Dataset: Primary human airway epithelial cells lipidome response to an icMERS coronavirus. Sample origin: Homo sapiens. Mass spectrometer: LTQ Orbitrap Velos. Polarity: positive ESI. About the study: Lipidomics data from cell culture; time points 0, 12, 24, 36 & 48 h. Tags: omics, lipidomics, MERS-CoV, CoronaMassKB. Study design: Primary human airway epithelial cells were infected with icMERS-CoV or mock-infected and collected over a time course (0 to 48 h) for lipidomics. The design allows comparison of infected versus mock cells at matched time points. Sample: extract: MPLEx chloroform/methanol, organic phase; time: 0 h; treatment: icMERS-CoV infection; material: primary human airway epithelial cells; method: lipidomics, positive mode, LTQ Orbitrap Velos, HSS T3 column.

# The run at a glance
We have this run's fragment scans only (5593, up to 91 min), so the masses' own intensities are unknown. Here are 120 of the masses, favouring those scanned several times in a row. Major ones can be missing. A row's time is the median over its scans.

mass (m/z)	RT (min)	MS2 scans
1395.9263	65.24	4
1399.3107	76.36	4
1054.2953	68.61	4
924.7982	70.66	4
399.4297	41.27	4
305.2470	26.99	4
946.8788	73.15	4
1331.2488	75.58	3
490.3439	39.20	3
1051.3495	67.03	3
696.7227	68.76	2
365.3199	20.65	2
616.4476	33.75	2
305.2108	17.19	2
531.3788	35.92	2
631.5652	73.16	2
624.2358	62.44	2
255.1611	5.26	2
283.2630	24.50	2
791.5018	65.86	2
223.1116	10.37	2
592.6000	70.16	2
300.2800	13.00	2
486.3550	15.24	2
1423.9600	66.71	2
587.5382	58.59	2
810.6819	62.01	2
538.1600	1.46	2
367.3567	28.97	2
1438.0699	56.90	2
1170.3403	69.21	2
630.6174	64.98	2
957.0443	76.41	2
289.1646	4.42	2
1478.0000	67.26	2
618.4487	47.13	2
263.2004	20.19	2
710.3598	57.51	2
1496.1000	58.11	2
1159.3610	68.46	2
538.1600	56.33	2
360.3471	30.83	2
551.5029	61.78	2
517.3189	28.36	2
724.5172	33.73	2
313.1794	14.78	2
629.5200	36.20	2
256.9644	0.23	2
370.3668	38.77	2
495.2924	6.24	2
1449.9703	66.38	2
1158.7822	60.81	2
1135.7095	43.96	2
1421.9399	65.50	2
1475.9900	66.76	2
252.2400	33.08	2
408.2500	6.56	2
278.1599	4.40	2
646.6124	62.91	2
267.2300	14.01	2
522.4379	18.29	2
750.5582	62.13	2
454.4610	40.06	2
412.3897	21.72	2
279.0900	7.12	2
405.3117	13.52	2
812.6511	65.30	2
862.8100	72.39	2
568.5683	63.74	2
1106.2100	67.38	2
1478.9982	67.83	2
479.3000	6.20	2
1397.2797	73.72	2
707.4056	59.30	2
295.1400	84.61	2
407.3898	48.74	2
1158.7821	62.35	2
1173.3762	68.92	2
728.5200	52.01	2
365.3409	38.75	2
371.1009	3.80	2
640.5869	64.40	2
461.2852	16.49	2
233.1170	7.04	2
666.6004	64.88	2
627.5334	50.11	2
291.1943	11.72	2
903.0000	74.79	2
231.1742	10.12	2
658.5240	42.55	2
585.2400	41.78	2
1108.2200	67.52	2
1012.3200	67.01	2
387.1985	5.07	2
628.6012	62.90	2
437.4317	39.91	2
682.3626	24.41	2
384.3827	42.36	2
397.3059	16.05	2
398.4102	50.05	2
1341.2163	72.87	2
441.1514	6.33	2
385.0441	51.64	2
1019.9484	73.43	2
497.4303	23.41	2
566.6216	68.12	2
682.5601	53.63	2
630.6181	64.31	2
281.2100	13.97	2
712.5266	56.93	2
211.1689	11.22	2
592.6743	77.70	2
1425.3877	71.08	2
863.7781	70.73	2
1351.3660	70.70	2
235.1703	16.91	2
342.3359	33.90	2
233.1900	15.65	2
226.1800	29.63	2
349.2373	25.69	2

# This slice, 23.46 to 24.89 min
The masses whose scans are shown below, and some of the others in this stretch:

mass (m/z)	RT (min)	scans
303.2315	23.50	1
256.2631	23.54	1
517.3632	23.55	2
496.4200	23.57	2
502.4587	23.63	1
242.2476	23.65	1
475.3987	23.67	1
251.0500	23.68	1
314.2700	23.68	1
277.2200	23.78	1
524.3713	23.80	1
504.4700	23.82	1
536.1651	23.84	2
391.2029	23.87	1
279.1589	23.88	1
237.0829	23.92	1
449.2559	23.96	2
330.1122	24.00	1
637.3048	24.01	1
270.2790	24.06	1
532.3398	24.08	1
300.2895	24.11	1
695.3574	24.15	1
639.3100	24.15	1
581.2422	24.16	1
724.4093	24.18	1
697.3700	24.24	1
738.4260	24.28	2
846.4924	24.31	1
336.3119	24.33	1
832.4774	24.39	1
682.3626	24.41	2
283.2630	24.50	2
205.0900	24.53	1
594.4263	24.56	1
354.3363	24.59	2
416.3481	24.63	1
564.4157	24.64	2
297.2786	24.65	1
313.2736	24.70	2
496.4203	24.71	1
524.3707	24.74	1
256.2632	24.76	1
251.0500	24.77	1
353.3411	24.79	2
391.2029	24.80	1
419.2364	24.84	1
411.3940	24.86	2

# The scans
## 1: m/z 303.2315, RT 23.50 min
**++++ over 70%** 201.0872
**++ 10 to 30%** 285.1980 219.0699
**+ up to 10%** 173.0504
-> Ion formula probably C20H31O2+. This scan alone may not settle the call. Some main peaks are unassigned, so the spectrum may be mixed.

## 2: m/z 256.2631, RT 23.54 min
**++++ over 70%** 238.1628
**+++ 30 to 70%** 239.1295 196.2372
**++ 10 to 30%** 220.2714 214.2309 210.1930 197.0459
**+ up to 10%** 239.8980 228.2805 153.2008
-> Ion formula probably C16H34NO+. Some main peaks are unassigned, so the spectrum may be mixed.

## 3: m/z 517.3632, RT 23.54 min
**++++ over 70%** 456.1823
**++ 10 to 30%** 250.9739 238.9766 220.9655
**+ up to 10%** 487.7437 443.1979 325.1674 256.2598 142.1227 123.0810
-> Low-mass fragments fit 142.1227 C8H16NO+, 123.0810 C8H11O+. No formula scored well. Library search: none.

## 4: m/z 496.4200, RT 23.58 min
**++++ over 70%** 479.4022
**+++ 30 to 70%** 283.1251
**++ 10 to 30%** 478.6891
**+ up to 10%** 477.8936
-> Ion formula C26H58NO7+; adduct and structure open. This scan alone may not settle the call. Some main peaks are unassigned, so the spectrum may be mixed.

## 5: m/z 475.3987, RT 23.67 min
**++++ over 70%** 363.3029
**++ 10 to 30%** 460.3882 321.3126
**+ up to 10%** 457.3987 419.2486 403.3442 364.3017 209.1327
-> Candidate ion formulas, none certain: C28H51N4O2+ 0.12. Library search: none.

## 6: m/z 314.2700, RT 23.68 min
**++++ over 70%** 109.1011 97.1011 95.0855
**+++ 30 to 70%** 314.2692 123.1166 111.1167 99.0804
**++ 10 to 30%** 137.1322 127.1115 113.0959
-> Ion formula C18H36NO3+; adduct and structure open. Confidence 1.00.
Peak assignments:
  m/z 95.0855 C7H11+
  m/z 97.1011 C7H13+
  m/z 99.0804 C6H11O+
  m/z 109.1011 C8H13+
  m/z 111.1167 C8H15+
  m/z 113.0959 C7H13O+
  m/z 123.1166 C9H15+ loss of C9H21NO3
  m/z 127.1115 C8H15O+ loss of C10H21NO2
  m/z 137.1322 C10H17+ loss of C8H19NO3
  m/z 314.2692 C18H36NO3+ (precursor)

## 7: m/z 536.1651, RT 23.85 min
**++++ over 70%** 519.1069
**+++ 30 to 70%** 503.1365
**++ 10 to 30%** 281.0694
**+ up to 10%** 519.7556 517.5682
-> Reads as siloxane background ion. This scan alone may not settle the call. Confidence 0.93.

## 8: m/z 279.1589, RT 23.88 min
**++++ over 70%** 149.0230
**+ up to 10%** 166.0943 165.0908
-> Ion C16H23O4+, likely [M+H]+ of C16H22O4; structure open. Confidence 0.87. Class: Benzene and substituted derivatives.
Peak assignments:
  m/z 149.0230 C8H5O3+ loss of C8H18O

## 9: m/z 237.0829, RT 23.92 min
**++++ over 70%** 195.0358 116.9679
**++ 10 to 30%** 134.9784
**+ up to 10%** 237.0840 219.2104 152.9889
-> Reads as inorganic or metal-containing ion. Confidence 0.93.

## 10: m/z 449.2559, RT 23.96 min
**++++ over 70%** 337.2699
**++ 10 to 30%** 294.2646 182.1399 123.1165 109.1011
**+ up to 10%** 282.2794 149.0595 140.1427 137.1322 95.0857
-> Low-mass fragments fit 140.1427 C9H18N+, 137.1322 C10H17+, 123.1165 C9H15+, 109.1011 C8H13+, 95.0857 C7H11+. No formula scored well. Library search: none.

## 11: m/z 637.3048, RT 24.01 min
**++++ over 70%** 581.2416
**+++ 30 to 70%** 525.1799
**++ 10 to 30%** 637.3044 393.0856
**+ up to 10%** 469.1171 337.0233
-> Precursor loses C4H8 to 581.2416. Candidate ion formulas, none certain: C29H49O15+ 0.81. Top candidate: [M+H]+ of C29H48O15. If C29H49O15+: fragment formulas: 581.2416 C25H41O15+, 525.1799 C21H33O15+, 469.1171 C17H25O15+, 393.0856 C11H21O15+. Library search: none.

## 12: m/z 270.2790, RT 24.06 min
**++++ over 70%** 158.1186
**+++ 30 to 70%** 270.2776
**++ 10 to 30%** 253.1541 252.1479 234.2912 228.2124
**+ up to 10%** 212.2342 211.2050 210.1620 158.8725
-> Ion formula probably C17H36NO+. Some main peaks are unassigned, so the spectrum may be mixed.

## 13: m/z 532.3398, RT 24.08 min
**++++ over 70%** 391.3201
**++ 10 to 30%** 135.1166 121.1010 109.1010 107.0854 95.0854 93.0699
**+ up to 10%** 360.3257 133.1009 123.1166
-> [M+H]+ of LPE 22:3, C27H50NO7P (rule-based lipid annotation). Double-bond position and branching are not determined.
Peak assignments:
  m/z 93.0699 C7H9+
  m/z 95.0854 C7H11+
  m/z 107.0854 C8H11+
  m/z 109.1010 C8H13+
  m/z 121.1010 C9H13+
  m/z 123.1166 C9H15+
  m/z 133.1009 C10H13+
  m/z 135.1166 C10H15+
  m/z 360.3257 C24H42NO+ loss of C3H9O6P
  m/z 391.3201 C25H43O3+ loss of C2H8NO4P

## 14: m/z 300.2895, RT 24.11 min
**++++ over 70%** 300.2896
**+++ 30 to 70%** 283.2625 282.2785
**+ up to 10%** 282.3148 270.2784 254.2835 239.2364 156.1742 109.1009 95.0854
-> Tentatively Palmitoylethanolamide, CCCCCCCCCCCCCCCC(=O)NCCO or a related isomer (C18H37NO2, [M+H]+). Confidence 0.58.
Peak assignments:
  m/z 95.0854 C7H11+
  m/z 109.1009 C8H13+
  m/z 156.1742 C10H22N+ loss of C8H16O2
  m/z 239.2364 C16H31O+ loss of C2H7NO
  m/z 254.2835 C17H36N+ loss of CH2O2
  m/z 270.2784 C17H36NO+ loss of CH2O
  m/z 282.2785 C18H36NO+ loss of H2O
  m/z 283.2625 C18H35O2+ loss of NH3
  m/z 300.2896 C18H38NO2+ (precursor)

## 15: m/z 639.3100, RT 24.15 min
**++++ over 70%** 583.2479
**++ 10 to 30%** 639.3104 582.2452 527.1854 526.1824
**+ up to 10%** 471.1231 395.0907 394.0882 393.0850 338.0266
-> Formula C34H39FN10S ([M+H]+), rings plus double bonds: 20. No structure assigned.
Peak assignments:
  m/z 394.0882 C21H12N7S+
  m/z 526.1824 C26H23FN10S+•
  m/z 527.1854 C26H24FN10S+ loss of C8H16
  m/z 582.2452 C30H31FN10S+•
  m/z 583.2479 C30H32FN10S+ loss of C4H8
  m/z 639.3104 C34H40FN10S+ (precursor)

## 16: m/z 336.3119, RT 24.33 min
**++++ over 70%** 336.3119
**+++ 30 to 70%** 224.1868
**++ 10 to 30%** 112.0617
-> Tentatively CC(C)(C)CC(C)(C)Nc1ncnc(NC(C)(C)CC(C)(C)C)n1 (C19H37N5, [M+H]+). Confidence 0.51.
Candidates for C19H37N5 [M+H]+, with the chance of each:
  CC(C)(C)CC(C)(C)Nc1ncnc(NC(C)(C)CC(C)(C)C)n1: 0.51
  2-N,4-N-bis(2-ethylhexyl)-1,3,5-triazine-2,4-diamine, CCCCC(CC)CNc1ncnc(NCC(CC)CCCC)n1: 0.06
  CCC(C)(C)C(C)(C)Nc1ncnc(NC(C)(C)C(C)(C)CC)n1: 0.03
  something else: 0.40
Peak assignments:
  m/z 224.1868 C11H22N5+ loss of C8H16
  m/z 336.3119 C19H38N5+ (precursor)

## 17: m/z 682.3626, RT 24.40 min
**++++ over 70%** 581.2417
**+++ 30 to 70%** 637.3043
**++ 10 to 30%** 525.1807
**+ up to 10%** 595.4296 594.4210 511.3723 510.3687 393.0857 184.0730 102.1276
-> Precursor loses C2H7N to 637.3043. Low-mass fragments fit 102.1276 C6H16N+. Candidate ion formulas, none certain: C35H56NO10S+ 0.09. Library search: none.

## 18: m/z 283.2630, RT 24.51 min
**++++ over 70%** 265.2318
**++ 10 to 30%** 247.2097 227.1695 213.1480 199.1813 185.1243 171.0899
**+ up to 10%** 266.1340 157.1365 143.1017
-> Ion formula probably C18H35O2+. Some main peaks are unassigned, so the spectrum may be mixed.

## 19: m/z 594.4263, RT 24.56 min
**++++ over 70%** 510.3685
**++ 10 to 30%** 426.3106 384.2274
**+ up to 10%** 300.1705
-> Candidate ion formulas, none certain: C36H56N3O4+ 0.35. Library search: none.

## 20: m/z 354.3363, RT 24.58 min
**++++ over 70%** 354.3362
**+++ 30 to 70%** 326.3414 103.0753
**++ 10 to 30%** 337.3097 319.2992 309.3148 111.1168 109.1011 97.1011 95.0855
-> Ion C22H44NO2+, likely [M+H]+ of C22H43NO2; structure open. Confidence 0.74.
Peak assignments:
  m/z 95.0855 C7H11+
  m/z 97.1011 C7H13+
  m/z 103.0753 C5H11O2+
  m/z 109.1011 C8H13+
  m/z 111.1168 C8H15+
  m/z 309.3148 C21H41O+ loss of CH3NO
  m/z 319.2992 C22H39O+ loss of H2O + NH3
  m/z 326.3414 C21H44NO+ loss of CO
  m/z 337.3097 C22H41O2+ loss of NH3
  m/z 354.3362 C22H44NO2+ (precursor)

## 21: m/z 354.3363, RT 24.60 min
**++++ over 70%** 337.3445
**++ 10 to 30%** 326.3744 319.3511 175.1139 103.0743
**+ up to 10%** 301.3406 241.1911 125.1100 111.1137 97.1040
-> Ion formula C22H44NO2+; adduct and structure open. This scan alone may not settle the call. Some main peaks are unassigned, so the spectrum may be mixed.

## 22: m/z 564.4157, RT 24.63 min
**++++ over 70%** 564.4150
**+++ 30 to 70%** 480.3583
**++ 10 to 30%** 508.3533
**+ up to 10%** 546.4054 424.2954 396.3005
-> Ion formula probably C35H54N3O3+. Confidence 0.52.
Peak assignments:
  m/z 424.2954 C26H38N3O2+ loss of C9H16O
  m/z 480.3583 C30H46N3O2+ loss of C5H8O
  m/z 508.3533 C31H46N3O3+ loss of C4H8
  m/z 564.4150 C35H54N3O3+ (precursor)

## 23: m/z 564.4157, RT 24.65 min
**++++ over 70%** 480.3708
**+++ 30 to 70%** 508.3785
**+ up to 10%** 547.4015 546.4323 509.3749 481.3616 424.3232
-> Candidate ion formulas, none certain: C35H54N3O3+ 0.09. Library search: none.

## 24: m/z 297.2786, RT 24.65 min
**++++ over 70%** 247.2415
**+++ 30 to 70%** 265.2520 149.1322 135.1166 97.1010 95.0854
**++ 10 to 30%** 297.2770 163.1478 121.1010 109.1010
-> Ion C19H37O2+, likely [M+H]+ of C19H36O2; structure open. Confidence 0.97.
Peak assignments:
  m/z 95.0854 C7H11+
  m/z 97.1010 C7H13+
  m/z 109.1010 C8H13+ loss of C11H24O2
  m/z 121.1010 C9H13+
  m/z 135.1166 C10H15+
  m/z 149.1322 C11H17+
  m/z 163.1478 C12H19+
  m/z 247.2415 C18H31+
  m/z 265.2520 C18H33O+ loss of CH4O
  m/z 297.2770 C19H37O2+ (precursor)

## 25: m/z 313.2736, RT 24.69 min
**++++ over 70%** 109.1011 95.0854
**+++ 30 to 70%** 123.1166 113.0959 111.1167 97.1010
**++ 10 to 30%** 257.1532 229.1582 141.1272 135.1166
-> Ion C19H37O3+, likely [M+H]+ of C19H36O3; structure open. Confidence 0.93.
Peak assignments:
  m/z 95.0854 C7H11+
  m/z 97.1010 C7H13+
  m/z 109.1011 C8H13+
  m/z 111.1167 C8H15+
  m/z 113.0959 C7H13O+
  m/z 123.1166 C9H15+ loss of C10H22O3
  m/z 135.1166 C10H15+
  m/z 141.1272 C9H17O+ loss of C10H20O2

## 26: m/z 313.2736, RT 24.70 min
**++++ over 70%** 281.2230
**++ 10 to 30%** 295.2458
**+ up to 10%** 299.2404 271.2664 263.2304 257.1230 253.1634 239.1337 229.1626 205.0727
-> Ion formula C19H37O3+; adduct and structure open. This scan alone may not settle the call. Some main peaks are unassigned, so the spectrum may be mixed.

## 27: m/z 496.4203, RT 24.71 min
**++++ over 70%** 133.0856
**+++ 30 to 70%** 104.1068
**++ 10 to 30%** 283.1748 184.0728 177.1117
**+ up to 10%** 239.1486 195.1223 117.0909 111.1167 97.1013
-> Ion formula C26H58NO7+; adduct and structure open. Confidence 0.96.
Peak assignments:
  m/z 97.1013 C7H13+
  m/z 111.1167 C8H15+
  m/z 117.0909 C6H13O2+
  m/z 195.1223 C8H19O5+
  m/z 239.1486 C10H23O6+
  m/z 283.1748 C12H27O7+

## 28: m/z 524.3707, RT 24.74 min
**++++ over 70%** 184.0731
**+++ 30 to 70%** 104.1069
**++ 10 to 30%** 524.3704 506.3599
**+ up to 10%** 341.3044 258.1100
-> LPC 18:0, C26H54NO7P, [M+H]+; lysophosphatidylcholine by its class-specific fragments.
Peak assignments:
  m/z 104.1069 C5H14NO+
  m/z 184.0731 C5H15NO4P+
  m/z 506.3599 C26H53NO6P+ loss of H2O
  m/z 524.3704 C26H55NO7P+ (precursor)

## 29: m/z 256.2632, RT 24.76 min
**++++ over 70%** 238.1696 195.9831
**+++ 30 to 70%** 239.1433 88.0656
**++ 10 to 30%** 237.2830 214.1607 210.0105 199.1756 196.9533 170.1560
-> Ion formula probably C16H34NO+. Some main peaks are unassigned, so the spectrum may be mixed.

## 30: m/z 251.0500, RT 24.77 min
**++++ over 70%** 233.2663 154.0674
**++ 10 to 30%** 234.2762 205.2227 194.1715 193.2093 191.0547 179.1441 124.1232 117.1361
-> No formula scored well. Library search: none.

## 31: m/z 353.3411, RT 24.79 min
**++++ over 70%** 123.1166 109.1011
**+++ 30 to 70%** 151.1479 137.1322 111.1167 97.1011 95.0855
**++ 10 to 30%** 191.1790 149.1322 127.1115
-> Ion C23H45O2+, likely [M+H]+ of C23H44O2; structure open. Confidence 0.93.
Peak assignments:
  m/z 95.0855 C7H11+
  m/z 97.1011 C7H13+
  m/z 109.1011 C8H13+
  m/z 111.1167 C8H15+
  m/z 123.1166 C9H15+
  m/z 127.1115 C8H15O+
  m/z 137.1322 C10H17+
  m/z 149.1322 C11H17+
  m/z 151.1479 C11H19+
  m/z 191.1790 C14H23+

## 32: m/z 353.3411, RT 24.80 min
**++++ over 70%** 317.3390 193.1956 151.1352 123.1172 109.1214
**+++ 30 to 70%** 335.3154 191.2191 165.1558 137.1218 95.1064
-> Ion formula C23H45O2+; adduct and structure open. This scan alone may not settle the call. Some main peaks are unassigned, so the spectrum may be mixed.

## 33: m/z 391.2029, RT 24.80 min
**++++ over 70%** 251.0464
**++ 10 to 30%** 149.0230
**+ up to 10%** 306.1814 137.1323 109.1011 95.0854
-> Ion formula C22H32O4P+; adduct and structure open. Confidence 0.99.
Peak assignments:
  m/z 251.0464 C12H12O4P+ loss of C10H20

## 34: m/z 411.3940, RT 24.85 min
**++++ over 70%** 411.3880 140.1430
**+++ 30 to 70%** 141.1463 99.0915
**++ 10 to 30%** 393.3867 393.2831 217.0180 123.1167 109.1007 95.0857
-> Low-mass fragments fit 140.1430 C9H18N+, 123.1167 C9H15+, 109.1007 C8H13+, 99.0915 C5H11N2+, 95.0857 C7H11+. No formula scored well. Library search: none.

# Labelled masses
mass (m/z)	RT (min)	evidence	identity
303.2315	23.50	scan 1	tentatively C20H31O2+ (the spectrum may be mixed)
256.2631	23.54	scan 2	tentatively C16H34NO+ (the spectrum may be mixed)
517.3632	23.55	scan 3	unlabelled
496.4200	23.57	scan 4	probably C26H58NO7+ (the spectrum may be mixed)
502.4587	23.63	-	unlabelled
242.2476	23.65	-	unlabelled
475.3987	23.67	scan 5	unlabelled
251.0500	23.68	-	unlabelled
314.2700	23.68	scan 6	C18H36NO3+
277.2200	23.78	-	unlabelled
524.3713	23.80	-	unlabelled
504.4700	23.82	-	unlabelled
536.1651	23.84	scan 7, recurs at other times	probably a siloxane background ion (perhaps background, or a peak's tail)
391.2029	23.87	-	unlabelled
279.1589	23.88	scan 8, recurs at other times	probably C16H22O4 [M+H]+ (perhaps background, or a peak's tail)
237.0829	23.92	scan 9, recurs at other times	probably an inorganic or metal-containing ion (perhaps background, or a peak's tail)
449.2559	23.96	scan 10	unlabelled
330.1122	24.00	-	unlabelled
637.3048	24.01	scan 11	unlabelled
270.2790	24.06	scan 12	tentatively C17H36NO+ (the spectrum may be mixed)
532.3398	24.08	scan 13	LPE 22:3, C27H50NO7P [M+H]+
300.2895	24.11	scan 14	tentatively Palmitoylethanolamide or an isomer, C18H37NO2 [M+H]+
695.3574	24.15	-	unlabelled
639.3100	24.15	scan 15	probably C34H39FN10S [M+H]+
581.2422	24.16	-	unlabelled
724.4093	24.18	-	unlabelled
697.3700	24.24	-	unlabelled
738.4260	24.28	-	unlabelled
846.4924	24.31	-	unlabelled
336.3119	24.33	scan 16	tentatively CC(C)(C)CC(C)(C)Nc1ncnc(NC(C)(C)CC(C)(C)C)n1, C19H37N5 [M+H]+, usually a lab contaminant
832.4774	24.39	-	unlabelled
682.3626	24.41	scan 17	unlabelled
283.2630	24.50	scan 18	tentatively C18H35O2+ (the spectrum may be mixed)
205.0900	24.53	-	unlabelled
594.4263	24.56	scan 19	unlabelled
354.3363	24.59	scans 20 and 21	probably C22H43NO2 [M+H]+
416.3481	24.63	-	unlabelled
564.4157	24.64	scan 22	tentatively C35H54N3O3+
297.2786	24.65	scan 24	probably C19H36O2 [M+H]+
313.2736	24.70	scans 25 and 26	probably C19H36O3 [M+H]+
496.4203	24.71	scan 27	C26H58NO7+
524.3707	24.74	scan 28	LPC 18:0, C26H54NO7P [M+H]+
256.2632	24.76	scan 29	tentatively C16H34NO+ (the spectrum may be mixed)
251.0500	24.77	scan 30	unlabelled
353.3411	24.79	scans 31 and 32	probably C23H44O2 [M+H]+
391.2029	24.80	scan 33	C22H32O4P+
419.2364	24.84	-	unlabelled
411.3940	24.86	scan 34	unlabelled